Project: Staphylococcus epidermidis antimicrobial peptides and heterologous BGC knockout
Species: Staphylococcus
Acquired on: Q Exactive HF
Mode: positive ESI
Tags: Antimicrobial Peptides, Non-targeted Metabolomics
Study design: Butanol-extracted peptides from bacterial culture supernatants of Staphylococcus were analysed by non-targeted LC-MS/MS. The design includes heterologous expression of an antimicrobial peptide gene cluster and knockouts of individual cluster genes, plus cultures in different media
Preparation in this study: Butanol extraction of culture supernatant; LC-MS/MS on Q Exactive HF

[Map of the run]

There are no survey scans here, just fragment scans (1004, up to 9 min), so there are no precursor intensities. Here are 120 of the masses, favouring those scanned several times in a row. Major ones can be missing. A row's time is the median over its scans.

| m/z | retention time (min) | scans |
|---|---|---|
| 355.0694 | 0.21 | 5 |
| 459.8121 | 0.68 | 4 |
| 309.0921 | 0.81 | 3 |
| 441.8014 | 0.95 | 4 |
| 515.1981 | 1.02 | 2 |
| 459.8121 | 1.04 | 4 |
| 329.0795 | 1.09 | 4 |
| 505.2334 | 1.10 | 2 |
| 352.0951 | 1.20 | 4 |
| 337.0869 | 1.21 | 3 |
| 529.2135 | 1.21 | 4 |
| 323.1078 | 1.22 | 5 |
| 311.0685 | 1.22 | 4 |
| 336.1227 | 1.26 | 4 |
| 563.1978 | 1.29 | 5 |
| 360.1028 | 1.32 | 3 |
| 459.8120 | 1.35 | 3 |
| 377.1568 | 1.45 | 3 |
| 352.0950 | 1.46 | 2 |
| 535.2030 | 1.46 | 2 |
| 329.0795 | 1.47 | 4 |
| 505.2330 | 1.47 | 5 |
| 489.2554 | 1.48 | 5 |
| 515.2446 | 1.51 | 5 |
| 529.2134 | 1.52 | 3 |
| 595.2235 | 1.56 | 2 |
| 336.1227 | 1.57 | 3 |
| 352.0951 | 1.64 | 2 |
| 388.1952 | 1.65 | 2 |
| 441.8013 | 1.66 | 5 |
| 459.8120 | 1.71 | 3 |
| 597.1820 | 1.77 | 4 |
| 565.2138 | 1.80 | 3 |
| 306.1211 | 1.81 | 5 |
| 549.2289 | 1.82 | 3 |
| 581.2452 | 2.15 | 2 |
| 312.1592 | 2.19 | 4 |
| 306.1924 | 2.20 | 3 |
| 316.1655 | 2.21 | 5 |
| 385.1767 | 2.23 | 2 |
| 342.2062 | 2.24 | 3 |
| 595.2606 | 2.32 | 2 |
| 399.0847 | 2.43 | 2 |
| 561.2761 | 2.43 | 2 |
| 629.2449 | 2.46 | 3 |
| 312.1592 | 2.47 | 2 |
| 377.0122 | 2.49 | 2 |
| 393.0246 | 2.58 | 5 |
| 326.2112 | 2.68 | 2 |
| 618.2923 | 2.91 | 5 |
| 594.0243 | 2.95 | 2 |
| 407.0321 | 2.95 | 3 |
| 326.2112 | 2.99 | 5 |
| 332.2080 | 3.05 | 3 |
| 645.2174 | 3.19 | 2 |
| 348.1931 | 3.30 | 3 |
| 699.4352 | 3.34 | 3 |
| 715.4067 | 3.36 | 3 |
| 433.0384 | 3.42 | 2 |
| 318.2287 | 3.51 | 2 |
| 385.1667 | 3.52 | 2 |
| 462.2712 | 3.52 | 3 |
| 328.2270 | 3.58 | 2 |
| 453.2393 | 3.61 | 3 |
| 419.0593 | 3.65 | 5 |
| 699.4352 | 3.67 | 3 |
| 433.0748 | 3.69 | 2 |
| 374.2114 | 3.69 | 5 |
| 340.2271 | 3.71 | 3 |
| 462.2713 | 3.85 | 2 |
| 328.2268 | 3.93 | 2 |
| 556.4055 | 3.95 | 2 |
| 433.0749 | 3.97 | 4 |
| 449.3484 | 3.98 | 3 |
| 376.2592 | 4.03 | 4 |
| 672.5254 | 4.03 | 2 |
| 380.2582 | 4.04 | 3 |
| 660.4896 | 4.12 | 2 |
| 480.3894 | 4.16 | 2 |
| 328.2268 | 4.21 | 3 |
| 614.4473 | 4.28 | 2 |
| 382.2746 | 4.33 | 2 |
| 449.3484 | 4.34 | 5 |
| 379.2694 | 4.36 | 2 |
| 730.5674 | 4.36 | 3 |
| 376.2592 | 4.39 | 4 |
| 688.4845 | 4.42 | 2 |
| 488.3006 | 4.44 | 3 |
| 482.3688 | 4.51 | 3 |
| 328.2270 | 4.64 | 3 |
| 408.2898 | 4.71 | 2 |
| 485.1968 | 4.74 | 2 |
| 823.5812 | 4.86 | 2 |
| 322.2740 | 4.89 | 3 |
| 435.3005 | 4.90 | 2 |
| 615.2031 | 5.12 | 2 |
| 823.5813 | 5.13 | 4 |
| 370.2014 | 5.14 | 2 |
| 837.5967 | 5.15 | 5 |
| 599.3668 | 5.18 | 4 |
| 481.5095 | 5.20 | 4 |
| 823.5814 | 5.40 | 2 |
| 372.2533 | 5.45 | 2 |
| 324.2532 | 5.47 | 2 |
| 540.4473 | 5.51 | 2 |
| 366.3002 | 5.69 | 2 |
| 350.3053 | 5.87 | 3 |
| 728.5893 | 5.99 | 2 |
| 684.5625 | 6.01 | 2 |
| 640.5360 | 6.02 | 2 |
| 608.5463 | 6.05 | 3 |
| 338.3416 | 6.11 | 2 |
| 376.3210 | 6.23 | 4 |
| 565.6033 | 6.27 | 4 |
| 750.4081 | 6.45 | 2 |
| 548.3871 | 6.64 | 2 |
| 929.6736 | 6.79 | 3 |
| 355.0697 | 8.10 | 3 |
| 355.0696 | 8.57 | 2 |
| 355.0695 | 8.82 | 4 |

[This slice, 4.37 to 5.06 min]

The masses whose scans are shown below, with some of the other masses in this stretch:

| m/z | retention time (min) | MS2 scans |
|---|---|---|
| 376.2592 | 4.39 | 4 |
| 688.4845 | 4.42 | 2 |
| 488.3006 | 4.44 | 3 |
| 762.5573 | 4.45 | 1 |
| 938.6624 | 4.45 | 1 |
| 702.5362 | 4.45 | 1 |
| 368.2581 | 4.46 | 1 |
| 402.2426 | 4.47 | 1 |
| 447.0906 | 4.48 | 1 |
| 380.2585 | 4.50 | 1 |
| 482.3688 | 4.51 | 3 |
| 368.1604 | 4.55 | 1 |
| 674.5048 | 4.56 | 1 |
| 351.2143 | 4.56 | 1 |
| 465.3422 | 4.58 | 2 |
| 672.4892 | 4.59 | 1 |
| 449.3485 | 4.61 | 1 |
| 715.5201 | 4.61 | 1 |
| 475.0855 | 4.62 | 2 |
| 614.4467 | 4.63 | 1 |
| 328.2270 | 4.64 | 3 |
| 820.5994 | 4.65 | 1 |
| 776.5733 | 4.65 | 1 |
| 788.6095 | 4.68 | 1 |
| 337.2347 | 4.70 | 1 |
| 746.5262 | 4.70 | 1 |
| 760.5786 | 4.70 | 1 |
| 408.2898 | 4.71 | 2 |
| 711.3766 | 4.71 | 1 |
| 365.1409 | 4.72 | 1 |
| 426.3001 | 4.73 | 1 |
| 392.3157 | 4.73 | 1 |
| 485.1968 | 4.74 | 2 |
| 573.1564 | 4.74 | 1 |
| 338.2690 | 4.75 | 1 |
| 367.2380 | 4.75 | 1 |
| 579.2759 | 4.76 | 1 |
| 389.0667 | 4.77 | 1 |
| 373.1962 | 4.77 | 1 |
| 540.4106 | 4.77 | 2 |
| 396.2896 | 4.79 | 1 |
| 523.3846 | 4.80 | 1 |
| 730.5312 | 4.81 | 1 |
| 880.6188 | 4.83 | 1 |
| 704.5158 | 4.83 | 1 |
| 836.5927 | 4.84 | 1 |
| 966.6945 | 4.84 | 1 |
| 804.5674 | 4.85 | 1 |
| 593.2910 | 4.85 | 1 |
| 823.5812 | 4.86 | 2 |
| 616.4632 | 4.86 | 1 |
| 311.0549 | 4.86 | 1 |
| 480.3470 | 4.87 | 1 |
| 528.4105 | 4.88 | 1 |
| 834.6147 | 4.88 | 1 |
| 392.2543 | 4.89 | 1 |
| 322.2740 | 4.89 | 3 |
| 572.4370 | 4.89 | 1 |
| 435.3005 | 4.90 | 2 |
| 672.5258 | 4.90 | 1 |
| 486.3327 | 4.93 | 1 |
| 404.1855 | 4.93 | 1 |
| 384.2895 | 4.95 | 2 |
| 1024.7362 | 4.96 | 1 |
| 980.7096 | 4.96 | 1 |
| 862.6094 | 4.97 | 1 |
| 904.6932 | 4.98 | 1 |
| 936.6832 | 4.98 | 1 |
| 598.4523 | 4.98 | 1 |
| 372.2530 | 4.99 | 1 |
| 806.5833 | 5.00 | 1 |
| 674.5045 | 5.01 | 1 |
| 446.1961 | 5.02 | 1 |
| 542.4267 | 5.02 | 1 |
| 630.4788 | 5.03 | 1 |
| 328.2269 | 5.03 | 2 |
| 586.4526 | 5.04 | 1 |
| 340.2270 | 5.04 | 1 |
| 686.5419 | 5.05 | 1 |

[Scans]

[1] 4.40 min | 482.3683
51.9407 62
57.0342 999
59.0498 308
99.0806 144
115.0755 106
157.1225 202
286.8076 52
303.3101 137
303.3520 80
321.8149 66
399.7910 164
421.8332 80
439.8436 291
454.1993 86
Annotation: Ion C24H52NO8+, likely [M+NH4]+ of C24H48O8; structure open. Confidence 0.83. Likely class: Organooxygen compounds. A better scan would help confirm this.
Structure candidates for C24H48O8 [M+NH4]+, most likely first:
  C=CCOCC(C)OCC(C)OCC(C)OCC(C)OCC(C)OCC(C)OCC(C)O (in silico) (0.18)
  not listed (0.82)
Peak formulas, by exact mass:
  57.0342 = C3H5O+
  59.0498 = C3H7O+
  99.0806 = C6H11O+
  115.0755 = C6H11O2+
  157.1225 = C9H17O2+

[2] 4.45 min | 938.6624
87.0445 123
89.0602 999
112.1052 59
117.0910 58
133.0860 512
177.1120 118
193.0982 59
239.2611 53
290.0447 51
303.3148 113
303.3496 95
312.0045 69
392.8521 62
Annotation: Ion C45H96NO18+, likely [M+NH4]+ of C45H92O18; structure open. Confidence 0.91. Likely class: Organooxygen compounds.
Structure candidates for C45H92O18 [M+NH4]+, most likely first:
  CCCCCCCCCCCOCCOCCOCCOCCOCCOCCOCCOCCOCCOCCOCCOCCOCCOCCOCCOCCOCCO (0.52)
  not listed (0.48)
Peak formulas, by exact mass:
  87.0445 = C4H7O2+
  89.0602 = C4H9O2+
  117.0910 = C6H13O2+
  133.0860 = C6H13O3+
  177.1120 = C8H17O4+

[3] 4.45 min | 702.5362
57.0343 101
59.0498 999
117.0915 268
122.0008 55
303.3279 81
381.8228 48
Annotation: Ion formula probably C35H76NO12+. Confidence 0.68. Likely class: Organooxygen compounds.
Peak formulas, by exact mass:
  57.0343 = C3H5O+
  59.0498 = C3H7O+
  117.0915 = C6H13O2+

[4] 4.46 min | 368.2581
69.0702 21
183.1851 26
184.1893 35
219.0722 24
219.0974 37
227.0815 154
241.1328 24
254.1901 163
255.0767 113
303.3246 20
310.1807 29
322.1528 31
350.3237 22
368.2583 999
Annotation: Ion formula C24H34NO2+; adduct and structure open. A better scan would help confirm this.

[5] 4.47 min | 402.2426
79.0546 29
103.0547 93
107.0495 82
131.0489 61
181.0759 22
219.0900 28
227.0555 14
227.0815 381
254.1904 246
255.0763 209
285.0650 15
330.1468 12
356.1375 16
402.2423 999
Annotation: Fragments with one fitting formula: 107.0495 C7H7O+, 103.0547 C8H7+, 79.0546 C6H7+.

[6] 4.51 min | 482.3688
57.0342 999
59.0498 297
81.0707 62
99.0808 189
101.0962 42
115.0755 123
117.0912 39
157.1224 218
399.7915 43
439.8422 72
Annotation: Ion C24H52NO8+, likely [M+NH4]+ of C24H48O8; structure open. Confidence 0.87. Likely class: Organooxygen compounds.
Structure candidates for C24H48O8 [M+NH4]+, most likely first:
  C=CCOCC(C)OCC(C)OCC(C)OCC(C)OCC(C)OCC(C)OCC(C)O (in silico) (0.22)
  not listed (0.78)
Peak formulas, by exact mass:
  57.0342 = C3H5O+
  59.0498 = C3H7O+
  81.0707 = C6H9+
  99.0808 = C6H11O+
  101.0962 = C6H13O+
  115.0755 = C6H11O2+
  157.1224 = C9H17O2+

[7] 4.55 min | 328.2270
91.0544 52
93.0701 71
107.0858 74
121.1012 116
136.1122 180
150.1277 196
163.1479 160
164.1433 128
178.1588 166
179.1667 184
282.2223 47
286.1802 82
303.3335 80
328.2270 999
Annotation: Ion C21H30NO2+, likely [M+H]+ of C21H29NO2; structure open. Confidence 0.86. Likely class: Carboxylic acids and derivatives.
Peak formulas, by exact mass:
  91.0544 = C7H7+
  93.0701 = C7H9+
  107.0858 = C8H11+
  121.1012 = C9H13+
  136.1122 = C9H14N+
  150.1277 = C10H16N+
  163.1479 = C12H19+
  164.1433 = C11H18N+
  178.1588 = C12H20N+
  282.2223 = C20H28N+
  286.1802 = C18H24NO2+
  328.2270 = C21H30NO2+ precursor

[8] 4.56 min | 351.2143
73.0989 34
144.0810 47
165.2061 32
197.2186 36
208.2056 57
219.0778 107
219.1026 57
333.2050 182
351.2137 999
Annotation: Neutral losses: H2O to 333.2050. Fragments with one fitting formula: 144.0810 C10H10N+.

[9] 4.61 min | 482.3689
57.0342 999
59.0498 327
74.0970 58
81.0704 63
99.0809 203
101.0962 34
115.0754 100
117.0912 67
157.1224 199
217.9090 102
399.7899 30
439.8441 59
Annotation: Ion C24H52NO8+, likely [M+NH4]+ of C24H48O8; structure open. Confidence 0.86. Likely class: Organooxygen compounds.
Structure candidates for C24H48O8 [M+NH4]+, most likely first:
  C=CCOCC(C)OCC(C)OCC(C)OCC(C)OCC(C)OCC(C)OCC(C)O (in silico) (0.22)
  not listed (0.78)
Peak formulas, by exact mass:
  57.0342 = C3H5O+
  59.0498 = C3H7O+
  81.0704 = C6H9+
  99.0809 = C6H11O+
  115.0754 = C6H11O2+
  117.0912 = C6H13O2+
  157.1224 = C9H17O2+

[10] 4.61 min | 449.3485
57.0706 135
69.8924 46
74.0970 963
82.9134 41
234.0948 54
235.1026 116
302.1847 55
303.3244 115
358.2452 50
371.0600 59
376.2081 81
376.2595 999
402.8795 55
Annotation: Fragments with one fitting formula: 74.0970 C4H12N+. Ranked ion formulas (unconfirmed): C25H45N4O3+ 0.24.

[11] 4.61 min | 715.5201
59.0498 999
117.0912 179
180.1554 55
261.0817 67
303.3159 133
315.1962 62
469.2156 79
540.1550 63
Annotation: Tentatively PPG (12), CC(O)COC(C)COC(C)COC(C)COC(C)COC(C)COC(C)COC(C)COC(C)COC(C)COC(C)COC(C)CO (C36H74O13, [M+H]+). Confidence 0.59. Likely class: Organooxygen compounds.
Structure candidates for C36H74O13 [M+H]+, most likely first:
  PPG (12), CC(O)COC(C)COC(C)COC(C)COC(C)COC(C)COC(C)COC(C)COC(C)COC(C)COC(C)COC(C)CO (0.59)
  not listed (0.41)
Peak formulas, by exact mass:
  59.0498 = C3H7O+
  117.0912 = C6H13O2+
  261.0817 = C7H17O10+
  315.1962 = C20H27O3+

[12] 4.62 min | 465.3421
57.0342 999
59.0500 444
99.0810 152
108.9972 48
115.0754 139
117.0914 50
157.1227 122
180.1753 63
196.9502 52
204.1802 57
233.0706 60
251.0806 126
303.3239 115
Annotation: This mass peaks at the same time as that of scan 1, and together they fit one molecule, C24H48O8, as [M+NH4]+ there and [M+H]+ here. That would make the ion C24H49O8+.
Structure candidates, most likely first:
  C=CCOCC(C)OCC(C)OCC(C)OCC(C)OCC(C)OCC(C)OCC(C)O as [M+H]+ (in silico) (0.16)
  PPG (8), CC(O)COC(C)COC(C)COC(C)COC(C)COC(C)COC(C)COC(C)CO as [M+H-H2O]+ (0.10)
  not listed (0.74)
Peak formulas, by exact mass:
  57.0342 = C3H5O+
  59.0500 = C3H7O+
  99.0810 = C6H11O+
  115.0754 = C6H11O2+
  117.0914 = C6H13O2+
  157.1227 = C9H17O2+

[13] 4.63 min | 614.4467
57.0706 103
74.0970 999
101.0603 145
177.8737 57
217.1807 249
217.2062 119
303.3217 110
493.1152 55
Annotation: Fragments with one fitting formula: 101.0603 C5H9O2+, 74.0970 C4H12N+. Ranked ion formulas (unconfirmed): C30H64NO11+ 0.24.

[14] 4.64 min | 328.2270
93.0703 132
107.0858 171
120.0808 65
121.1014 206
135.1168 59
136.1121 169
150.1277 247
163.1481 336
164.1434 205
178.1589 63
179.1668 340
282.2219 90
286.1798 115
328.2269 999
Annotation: Ion C21H30NO2+, likely [M+H]+ of C21H29NO2; structure open. Confidence 0.88. Likely class: Carboxylic acids and derivatives.
Peak formulas, by exact mass:
  93.0703 = C7H9+
  107.0858 = C8H11+
  120.0808 = C8H10N+
  121.1014 = C9H13+
  135.1168 = C10H15+
  136.1121 = C9H14N+
  150.1277 = C10H16N+
  163.1481 = C12H19+
  164.1434 = C11H18N+
  178.1589 = C12H20N+
  282.2219 = C20H28N+
  328.2269 = C21H30NO2+ precursor

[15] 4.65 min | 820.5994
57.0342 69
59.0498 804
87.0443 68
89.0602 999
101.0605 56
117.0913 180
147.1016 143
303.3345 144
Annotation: Ion formula probably C40H86NO15+. Confidence 0.55.
Structure candidates for C40H82O15 [M+NH4]+, most likely first:
  COCC(O)COC(C)COC(C)COC(C)COC(C)COC(C)COC(C)COC(C)COC(C)COC(C)COC(C)COC(C)COC(C)CO (0.10)
  CCCCCCCCCCCCOCCOCCOCCOCCOCCOCCOCCOCCOCCOCCOCCOCCOCCOCCO (0.04)
  CCCCCCOCCOCCOCCOCCOCCOCCOCCOCCOCCOCCOCCOCCOCCOCCOCCCCCC (0.03)
  not listed (0.83)
Peak formulas, by exact mass:
  57.0342 = C3H5O+
  59.0498 = C3H7O+
  87.0443 = C4H7O2+
  89.0602 = C4H9O2+
  101.0605 = C5H9O2+
  117.0913 = C6H13O2+
  147.1016 = C7H15O3+

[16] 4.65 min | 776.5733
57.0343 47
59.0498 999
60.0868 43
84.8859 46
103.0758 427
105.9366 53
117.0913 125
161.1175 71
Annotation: Fragments with one fitting formula: 161.1175 C8H17O3+, 117.0913 C6H13O2+, 103.0758 C5H11O2+.

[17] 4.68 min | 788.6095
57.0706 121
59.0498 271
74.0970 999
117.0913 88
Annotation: Fragments with one fitting formula: 117.0913 C6H13O2+, 74.0970 C4H12N+.

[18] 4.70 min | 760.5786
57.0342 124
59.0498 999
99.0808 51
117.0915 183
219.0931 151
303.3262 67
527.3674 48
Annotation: Fragments with one fitting formula: 117.0915 C6H13O2+, 99.0808 C6H11O+, 59.0498 C3H7O+.

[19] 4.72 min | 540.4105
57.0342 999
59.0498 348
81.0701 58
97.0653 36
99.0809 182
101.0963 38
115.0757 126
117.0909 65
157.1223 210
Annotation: Ion C27H58NO9+, likely [M+NH4]+ of C27H54O9; structure open. Confidence 0.89. Likely class: Organooxygen compounds.
Structure candidates for C27H54O9 [M+NH4]+, most likely first:
  C=CCOCC(C)OCC(C)OCC(C)OCC(C)OCC(C)OCC(C)OCC(C)OCC(C)O (in silico) (0.19)
  C=CCOC(C)COC(C)COC(C)COC(C)COC(C)COC(C)COC(C)COC(C)CO (in silico) (0.03)
  not listed (0.78)
Peak formulas, by exact mass:
  57.0342 = C3H5O+
  59.0498 = C3H7O+
  81.0701 = C6H9+
  99.0809 = C6H11O+
  115.0757 = C6H11O2+
  117.0909 = C6H13O2+
  157.1223 = C9H17O2+

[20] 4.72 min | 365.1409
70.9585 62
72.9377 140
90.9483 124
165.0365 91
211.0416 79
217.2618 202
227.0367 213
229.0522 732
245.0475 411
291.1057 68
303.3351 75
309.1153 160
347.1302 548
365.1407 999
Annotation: Reads as iron adduct ion (FeC18H29O4+). Confidence 0.85.

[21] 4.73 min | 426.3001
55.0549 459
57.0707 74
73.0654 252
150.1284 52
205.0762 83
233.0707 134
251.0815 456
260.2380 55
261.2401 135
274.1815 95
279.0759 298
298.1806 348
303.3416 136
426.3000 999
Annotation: Ion formula probably C27H40NO3+. This ion alone may not settle the call. Confidence 0.85.
Peak formulas, by exact mass:
  55.0549 = C4H7+
  57.0707 = C4H9+
  73.0654 = C4H9O+
  150.1284 = C10H16N+
  260.2380 = C18H30N+
  274.1815 = C17H24NO2+
  298.1806 = C19H24NO2+
  426.3000 = C27H40NO3+ precursor

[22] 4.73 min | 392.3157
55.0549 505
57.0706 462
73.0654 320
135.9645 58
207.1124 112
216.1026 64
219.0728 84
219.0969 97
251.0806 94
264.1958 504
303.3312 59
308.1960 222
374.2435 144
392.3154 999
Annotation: Ion formula probably C24H42NO3+. Confidence 0.84.
Peak formulas, by exact mass:
  55.0549 = C4H7+
  57.0706 = C4H9+
  73.0654 = C4H9O+
  264.1958 = C16H26NO2+
  392.3154 = C24H42NO3+ precursor

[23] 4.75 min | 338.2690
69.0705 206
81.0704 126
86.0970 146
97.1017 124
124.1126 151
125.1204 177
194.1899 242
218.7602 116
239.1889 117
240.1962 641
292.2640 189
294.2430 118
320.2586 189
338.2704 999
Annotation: Ion formula C20H36NO3+; adduct and structure open. Confidence 0.99.
Peak formulas, by exact mass:
  69.0705 = C5H9+
  81.0704 = C6H9+
  86.0970 = C5H12N+
  97.1017 = C7H13+
  124.1126 = C8H14N+
  194.1899 = C13H24N+
  240.1962 = C14H26NO2+
  292.2640 = C19H34NO+
  294.2430 = C18H32NO2+
  320.2586 = C20H34NO2+
  338.2704 = C20H36NO3+ precursor

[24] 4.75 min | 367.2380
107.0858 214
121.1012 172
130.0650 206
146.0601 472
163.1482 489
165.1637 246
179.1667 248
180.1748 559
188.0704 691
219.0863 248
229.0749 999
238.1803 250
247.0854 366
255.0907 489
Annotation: Ion formula probably C23H31N2O2+. Confidence 0.56.
Structure candidates for C23H30N2O2 [M+H]+, most likely first:
  2-acetamido-N-[2-(1-adamantyl)ethyl]-3-phenylprop-2-enamide, CC(=O)NC(=Cc1ccccc1)C(=O)NCCC12CC3CC(CC(C3)C1)C2 (0.14)
  not listed (0.86)
Peak formulas, by exact mass:
  107.0858 = C8H11+
  121.1012 = C9H13+
  130.0650 = C9H8N+
  146.0601 = C9H8NO+
  163.1482 = C12H19+
  165.1637 = C12H21+
  180.1748 = C12H22N+
  188.0704 = C11H10NO2+
  238.1803 = C14H24NO2+

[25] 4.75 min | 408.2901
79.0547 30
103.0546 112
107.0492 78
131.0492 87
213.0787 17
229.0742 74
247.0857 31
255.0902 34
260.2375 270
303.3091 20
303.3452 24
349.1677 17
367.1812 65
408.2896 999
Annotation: Ion formula C27H38NO2+; adduct and structure open. A better scan would help confirm this. Confidence 0.97.
Peak formulas, by exact mass:
  79.0547 = C6H7+
  103.0546 = C8H7+
  107.0492 = C7H7O+
  131.0492 = C9H7O+
  260.2375 = C18H30N+
  408.2896 = C27H38NO2+ precursor

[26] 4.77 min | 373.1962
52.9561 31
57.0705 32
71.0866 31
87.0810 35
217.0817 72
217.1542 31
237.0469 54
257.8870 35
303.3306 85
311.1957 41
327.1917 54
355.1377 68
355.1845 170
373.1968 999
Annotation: Neutral losses: CH2O2 to 327.1917. Fragments with one fitting formula: 87.0810 C5H11O+, 57.0705 C4H9+.

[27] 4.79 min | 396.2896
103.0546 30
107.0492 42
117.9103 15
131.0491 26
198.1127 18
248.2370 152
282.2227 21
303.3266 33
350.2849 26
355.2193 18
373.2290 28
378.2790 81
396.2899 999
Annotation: Ion formula C26H38NO2+; adduct and structure open. Confidence 0.95.
Peak formulas, by exact mass:
  103.0546 = C8H7+
  107.0492 = C7H7O+
  131.0491 = C9H7O+
  248.2370 = C17H30N+
  282.2227 = C20H28N+
  350.2849 = C25H36N+
  378.2790 = C26H36NO+
  396.2899 = C26H38NO2+ precursor

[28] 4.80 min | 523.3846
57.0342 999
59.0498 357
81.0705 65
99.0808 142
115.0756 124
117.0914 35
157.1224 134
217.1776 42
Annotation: Comes out with scan 19, and together they fit one molecule, C27H54O9, as [M+NH4]+ there and [M+H]+ here. So this ion is probably C27H55O9+.
Peak formulas, by exact mass:
  57.0342 = C3H5O+
  59.0498 = C3H7O+
  81.0705 = C6H9+
  99.0808 = C6H11O+
  115.0756 = C6H11O2+
  157.1224 = C9H17O2+

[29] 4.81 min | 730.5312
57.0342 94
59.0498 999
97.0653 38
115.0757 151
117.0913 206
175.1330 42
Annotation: Ion formula probably C36H76NO13+. Confidence 0.67.
Structure candidates for C36H72O13 [M+NH4]+, most likely first:
  CC(O)COC(C)COC(C)COC(C)COC(C)COC(C)COC(C)COC(C)COC(C)COC(C)COC(C)COCC1CO1 (in silico) (0.12)
  not listed (0.88)
Peak formulas, by exact mass:
  57.0342 = C3H5O+
  59.0498 = C3H7O+
  115.0757 = C6H11O2+
  117.0913 = C6H13O2+
  175.1330 = C9H19O3+

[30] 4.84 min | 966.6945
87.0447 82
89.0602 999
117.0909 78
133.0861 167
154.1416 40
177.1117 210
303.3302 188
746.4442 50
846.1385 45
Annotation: Ion C47H100NO18+, likely [M+NH4]+ of C47H96O18; structure open. Confidence 0.90.
Structure candidates for C47H96O18 [M+NH4]+, most likely first:
  CCCCCCCCCCCCCOCCOCCOCCOCCOCCOCCOCCOCCOCCOCCOCCOCCOCCOCCOCCOCCOCCO (0.30)
  CC(C)CCCCCCCCCCOCCOCCOCCOCCOCCOCCOCCOCCOCCOCCOCCOCCOCCOCCOCCOCCOCCO (0.11)
  not listed (0.59)
Peak formulas, by exact mass:
  87.0447 = C4H7O2+
  89.0602 = C4H9O2+
  117.0909 = C6H13O2+
  133.0861 = C6H13O3+
  177.1117 = C8H17O4+

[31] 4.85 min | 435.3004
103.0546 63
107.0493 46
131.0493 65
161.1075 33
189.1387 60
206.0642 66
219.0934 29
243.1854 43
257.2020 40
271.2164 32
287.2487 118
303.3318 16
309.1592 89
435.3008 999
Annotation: Ion formula C28H39N2O2+; adduct and structure open. Confidence 0.98.
Peak formulas, by exact mass:
  103.0546 = C8H7+
  107.0493 = C7H7O+
  131.0493 = C9H7O+
  161.1075 = C10H13N2+
  189.1387 = C12H17N2+
  243.1854 = C16H23N2+
  257.2020 = C17H25N2+
  287.2487 = C19H31N2+
  435.3008 = C28H39N2O2+ precursor

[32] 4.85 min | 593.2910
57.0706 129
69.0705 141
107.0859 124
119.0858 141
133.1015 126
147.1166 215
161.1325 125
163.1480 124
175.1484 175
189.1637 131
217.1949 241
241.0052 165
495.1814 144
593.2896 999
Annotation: Fragments with one fitting formula: 161.1325 C12H17+, 133.1015 C10H13+, 119.0858 C9H11+, 107.0859 C8H11+, 69.0705 C5H9+.

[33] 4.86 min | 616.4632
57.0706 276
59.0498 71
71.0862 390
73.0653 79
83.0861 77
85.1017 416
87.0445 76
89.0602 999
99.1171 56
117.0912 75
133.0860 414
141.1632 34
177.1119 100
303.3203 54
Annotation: Ion C30H66NO11+, likely [M+NH4]+ of C30H62O11; structure open. Confidence 0.98. Likely class: Organooxygen compounds.
Structure candidates for C30H62O11 [M+NH4]+, most likely first:
  CCCCCCCCCCOCCOCCOCCOCCOCCOCCOCCOCCOCCOCCO (0.46)
  not listed (0.54)
Peak formulas, by exact mass:
  57.0706 = C4H9+
  59.0498 = C3H7O+
  71.0862 = C5H11+
  73.0653 = C4H9O+
  83.0861 = C6H11+
  85.1017 = C6H13+
  87.0445 = C4H7O2+
  89.0602 = C4H9O2+
  99.1171 = C7H15+
  117.0912 = C6H13O2+
  133.0860 = C6H13O3+
  177.1119 = C8H17O4+

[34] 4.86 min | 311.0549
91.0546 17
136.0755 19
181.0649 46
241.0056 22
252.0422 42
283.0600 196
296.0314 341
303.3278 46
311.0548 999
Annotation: Ion C17H11O6+, likely [M+H]+ of C17H10O6; structure open. Confidence 0.94.
Structure candidates for C17H10O6 [M+H]+, most likely first:
  COc1cccc2c1c(O)c1c3c(cc4c(c32)OCO4)C(=O)O1 (0.10)
  not listed (0.90)
Peak formulas, by exact mass:
  181.0649 = C13H9O+
  252.0422 = C15H8O4+•
  283.0600 = C16H11O5+
  311.0548 = C17H11O6+ precursor

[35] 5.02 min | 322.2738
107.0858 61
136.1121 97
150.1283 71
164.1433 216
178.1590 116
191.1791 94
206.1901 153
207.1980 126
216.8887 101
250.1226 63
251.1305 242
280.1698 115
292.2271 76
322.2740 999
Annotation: Ion C20H36NO2+, likely [M+H]+ of C20H35NO2; structure open. Confidence 0.96. Likely class: Carboxylic acids and derivatives.
Peak formulas, by exact mass:
  107.0858 = C8H11+
  136.1121 = C9H14N+
  150.1283 = C10H16N+
  164.1433 = C11H18N+
  178.1590 = C12H20N+
  191.1791 = C14H23+
  206.1901 = C14H24N+
  292.2271 = C18H30NO2+
  322.2740 = C20H36NO2+ precursor

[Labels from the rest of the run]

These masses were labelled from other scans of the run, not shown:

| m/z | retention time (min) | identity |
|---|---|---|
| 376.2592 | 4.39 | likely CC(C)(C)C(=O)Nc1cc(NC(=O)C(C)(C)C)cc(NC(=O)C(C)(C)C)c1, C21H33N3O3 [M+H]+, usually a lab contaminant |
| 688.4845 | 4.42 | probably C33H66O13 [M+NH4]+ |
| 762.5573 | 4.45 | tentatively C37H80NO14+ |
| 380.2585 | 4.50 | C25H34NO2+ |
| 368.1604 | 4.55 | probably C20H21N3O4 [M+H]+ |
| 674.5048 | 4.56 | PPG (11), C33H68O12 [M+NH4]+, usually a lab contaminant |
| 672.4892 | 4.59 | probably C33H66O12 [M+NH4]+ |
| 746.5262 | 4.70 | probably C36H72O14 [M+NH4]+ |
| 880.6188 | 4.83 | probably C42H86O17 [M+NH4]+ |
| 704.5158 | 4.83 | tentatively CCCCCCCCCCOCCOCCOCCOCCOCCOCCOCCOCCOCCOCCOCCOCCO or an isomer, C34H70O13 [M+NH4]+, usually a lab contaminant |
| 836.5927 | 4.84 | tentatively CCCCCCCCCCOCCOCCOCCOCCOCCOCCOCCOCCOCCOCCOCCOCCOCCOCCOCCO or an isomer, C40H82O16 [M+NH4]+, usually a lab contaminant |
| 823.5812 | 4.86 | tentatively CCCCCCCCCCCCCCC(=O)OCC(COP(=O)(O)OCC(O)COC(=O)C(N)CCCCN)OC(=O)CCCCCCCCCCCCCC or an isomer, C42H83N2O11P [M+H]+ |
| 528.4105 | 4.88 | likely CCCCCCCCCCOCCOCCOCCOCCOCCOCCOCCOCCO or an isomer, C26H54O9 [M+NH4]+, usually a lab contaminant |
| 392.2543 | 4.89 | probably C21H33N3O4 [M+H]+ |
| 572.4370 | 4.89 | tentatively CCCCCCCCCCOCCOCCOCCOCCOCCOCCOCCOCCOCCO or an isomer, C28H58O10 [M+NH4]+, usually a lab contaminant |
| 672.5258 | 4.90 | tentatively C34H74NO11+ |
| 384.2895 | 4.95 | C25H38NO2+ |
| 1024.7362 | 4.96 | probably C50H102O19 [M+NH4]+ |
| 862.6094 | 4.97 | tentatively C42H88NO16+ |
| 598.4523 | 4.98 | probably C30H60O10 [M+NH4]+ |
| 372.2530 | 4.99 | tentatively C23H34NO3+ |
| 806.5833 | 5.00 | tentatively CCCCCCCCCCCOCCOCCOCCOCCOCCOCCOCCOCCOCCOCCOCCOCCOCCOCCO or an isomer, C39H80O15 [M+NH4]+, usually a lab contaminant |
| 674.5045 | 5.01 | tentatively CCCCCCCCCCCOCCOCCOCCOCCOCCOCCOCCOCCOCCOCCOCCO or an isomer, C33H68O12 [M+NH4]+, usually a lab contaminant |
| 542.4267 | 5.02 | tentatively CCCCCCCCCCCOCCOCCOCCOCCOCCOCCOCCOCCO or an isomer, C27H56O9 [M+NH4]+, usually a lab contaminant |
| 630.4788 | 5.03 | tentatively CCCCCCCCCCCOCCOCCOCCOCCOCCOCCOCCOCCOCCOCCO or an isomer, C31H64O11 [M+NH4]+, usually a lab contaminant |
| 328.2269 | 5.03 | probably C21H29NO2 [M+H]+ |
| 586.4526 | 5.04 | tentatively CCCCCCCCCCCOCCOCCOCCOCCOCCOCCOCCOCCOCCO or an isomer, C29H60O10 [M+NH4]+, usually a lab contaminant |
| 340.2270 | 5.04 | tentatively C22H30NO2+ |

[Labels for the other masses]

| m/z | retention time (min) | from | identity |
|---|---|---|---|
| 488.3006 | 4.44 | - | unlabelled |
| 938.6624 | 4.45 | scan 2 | probably C45H92O18 [M+NH4]+ |
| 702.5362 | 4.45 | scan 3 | tentatively C35H76NO12+ |
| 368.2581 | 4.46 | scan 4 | probably C24H34NO2+ |
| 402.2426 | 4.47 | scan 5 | unlabelled |
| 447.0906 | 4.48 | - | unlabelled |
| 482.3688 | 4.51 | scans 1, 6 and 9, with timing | probably [M+NH4]+ of the molecule that gives 465.3422 (C24H48O8) |
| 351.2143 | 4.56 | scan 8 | unlabelled |
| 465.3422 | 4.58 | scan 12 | probably C24H48O8 [M+H]+ |
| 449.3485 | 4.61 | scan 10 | unlabelled |
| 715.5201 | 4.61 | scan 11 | tentatively PPG (12), C36H74O13 [M+H]+, usually a lab contaminant |
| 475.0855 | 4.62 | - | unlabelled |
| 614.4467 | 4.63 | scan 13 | unlabelled |
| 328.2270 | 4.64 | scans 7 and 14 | probably C21H29NO2 [M+H]+ |
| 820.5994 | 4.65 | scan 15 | tentatively C40H86NO15+ |
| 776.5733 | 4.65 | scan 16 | unlabelled |
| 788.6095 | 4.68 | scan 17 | unlabelled |
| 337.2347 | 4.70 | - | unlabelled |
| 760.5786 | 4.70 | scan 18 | unlabelled |
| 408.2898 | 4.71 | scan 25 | probably C27H38NO2+ |
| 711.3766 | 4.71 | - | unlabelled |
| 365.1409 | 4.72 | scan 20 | probably an iron adduct ion |
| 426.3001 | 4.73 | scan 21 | tentatively C27H40NO3+ |
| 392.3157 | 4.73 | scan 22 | tentatively C24H42NO3+ |
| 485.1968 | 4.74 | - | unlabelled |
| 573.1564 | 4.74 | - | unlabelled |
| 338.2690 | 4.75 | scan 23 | C20H36NO3+ |
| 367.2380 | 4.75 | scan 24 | tentatively C23H31N2O2+ |
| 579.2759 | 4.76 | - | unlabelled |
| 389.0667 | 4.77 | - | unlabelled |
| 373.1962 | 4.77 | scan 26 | unlabelled |
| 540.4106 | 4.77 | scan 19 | probably C27H54O9 [M+NH4]+ |
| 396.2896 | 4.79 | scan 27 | C26H38NO2+ |
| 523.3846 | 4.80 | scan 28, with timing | probably [M+H]+ of the molecule that gives 540.4106 (C27H54O9) |
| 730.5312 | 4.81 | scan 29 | tentatively C36H76NO13+ |
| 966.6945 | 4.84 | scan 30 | probably C47H96O18 [M+NH4]+ |
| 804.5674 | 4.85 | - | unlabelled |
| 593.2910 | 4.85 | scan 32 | unlabelled |
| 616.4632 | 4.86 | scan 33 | probably C30H62O11 [M+NH4]+ |
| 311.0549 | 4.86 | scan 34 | probably C17H10O6 [M+H]+ |
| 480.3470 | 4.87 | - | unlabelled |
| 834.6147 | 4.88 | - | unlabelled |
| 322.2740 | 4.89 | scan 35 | probably C20H35NO2 [M+H]+ |
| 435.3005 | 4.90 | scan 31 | C28H39N2O2+ |
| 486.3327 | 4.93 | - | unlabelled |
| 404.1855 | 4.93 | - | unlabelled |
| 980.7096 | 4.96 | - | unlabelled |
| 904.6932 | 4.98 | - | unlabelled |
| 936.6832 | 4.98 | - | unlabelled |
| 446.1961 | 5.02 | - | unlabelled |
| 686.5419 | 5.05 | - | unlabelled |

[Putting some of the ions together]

- At 4.58 min, 2 masses probably come from one molecule, C24H48O8: 465.3422 [M+H]+ and 482.3688 [M+NH4]+.
- At 4.77 min, 2 masses probably come from one molecule, C27H54O9: 540.4106 [M+NH4]+ and 523.3846 [M+H]+.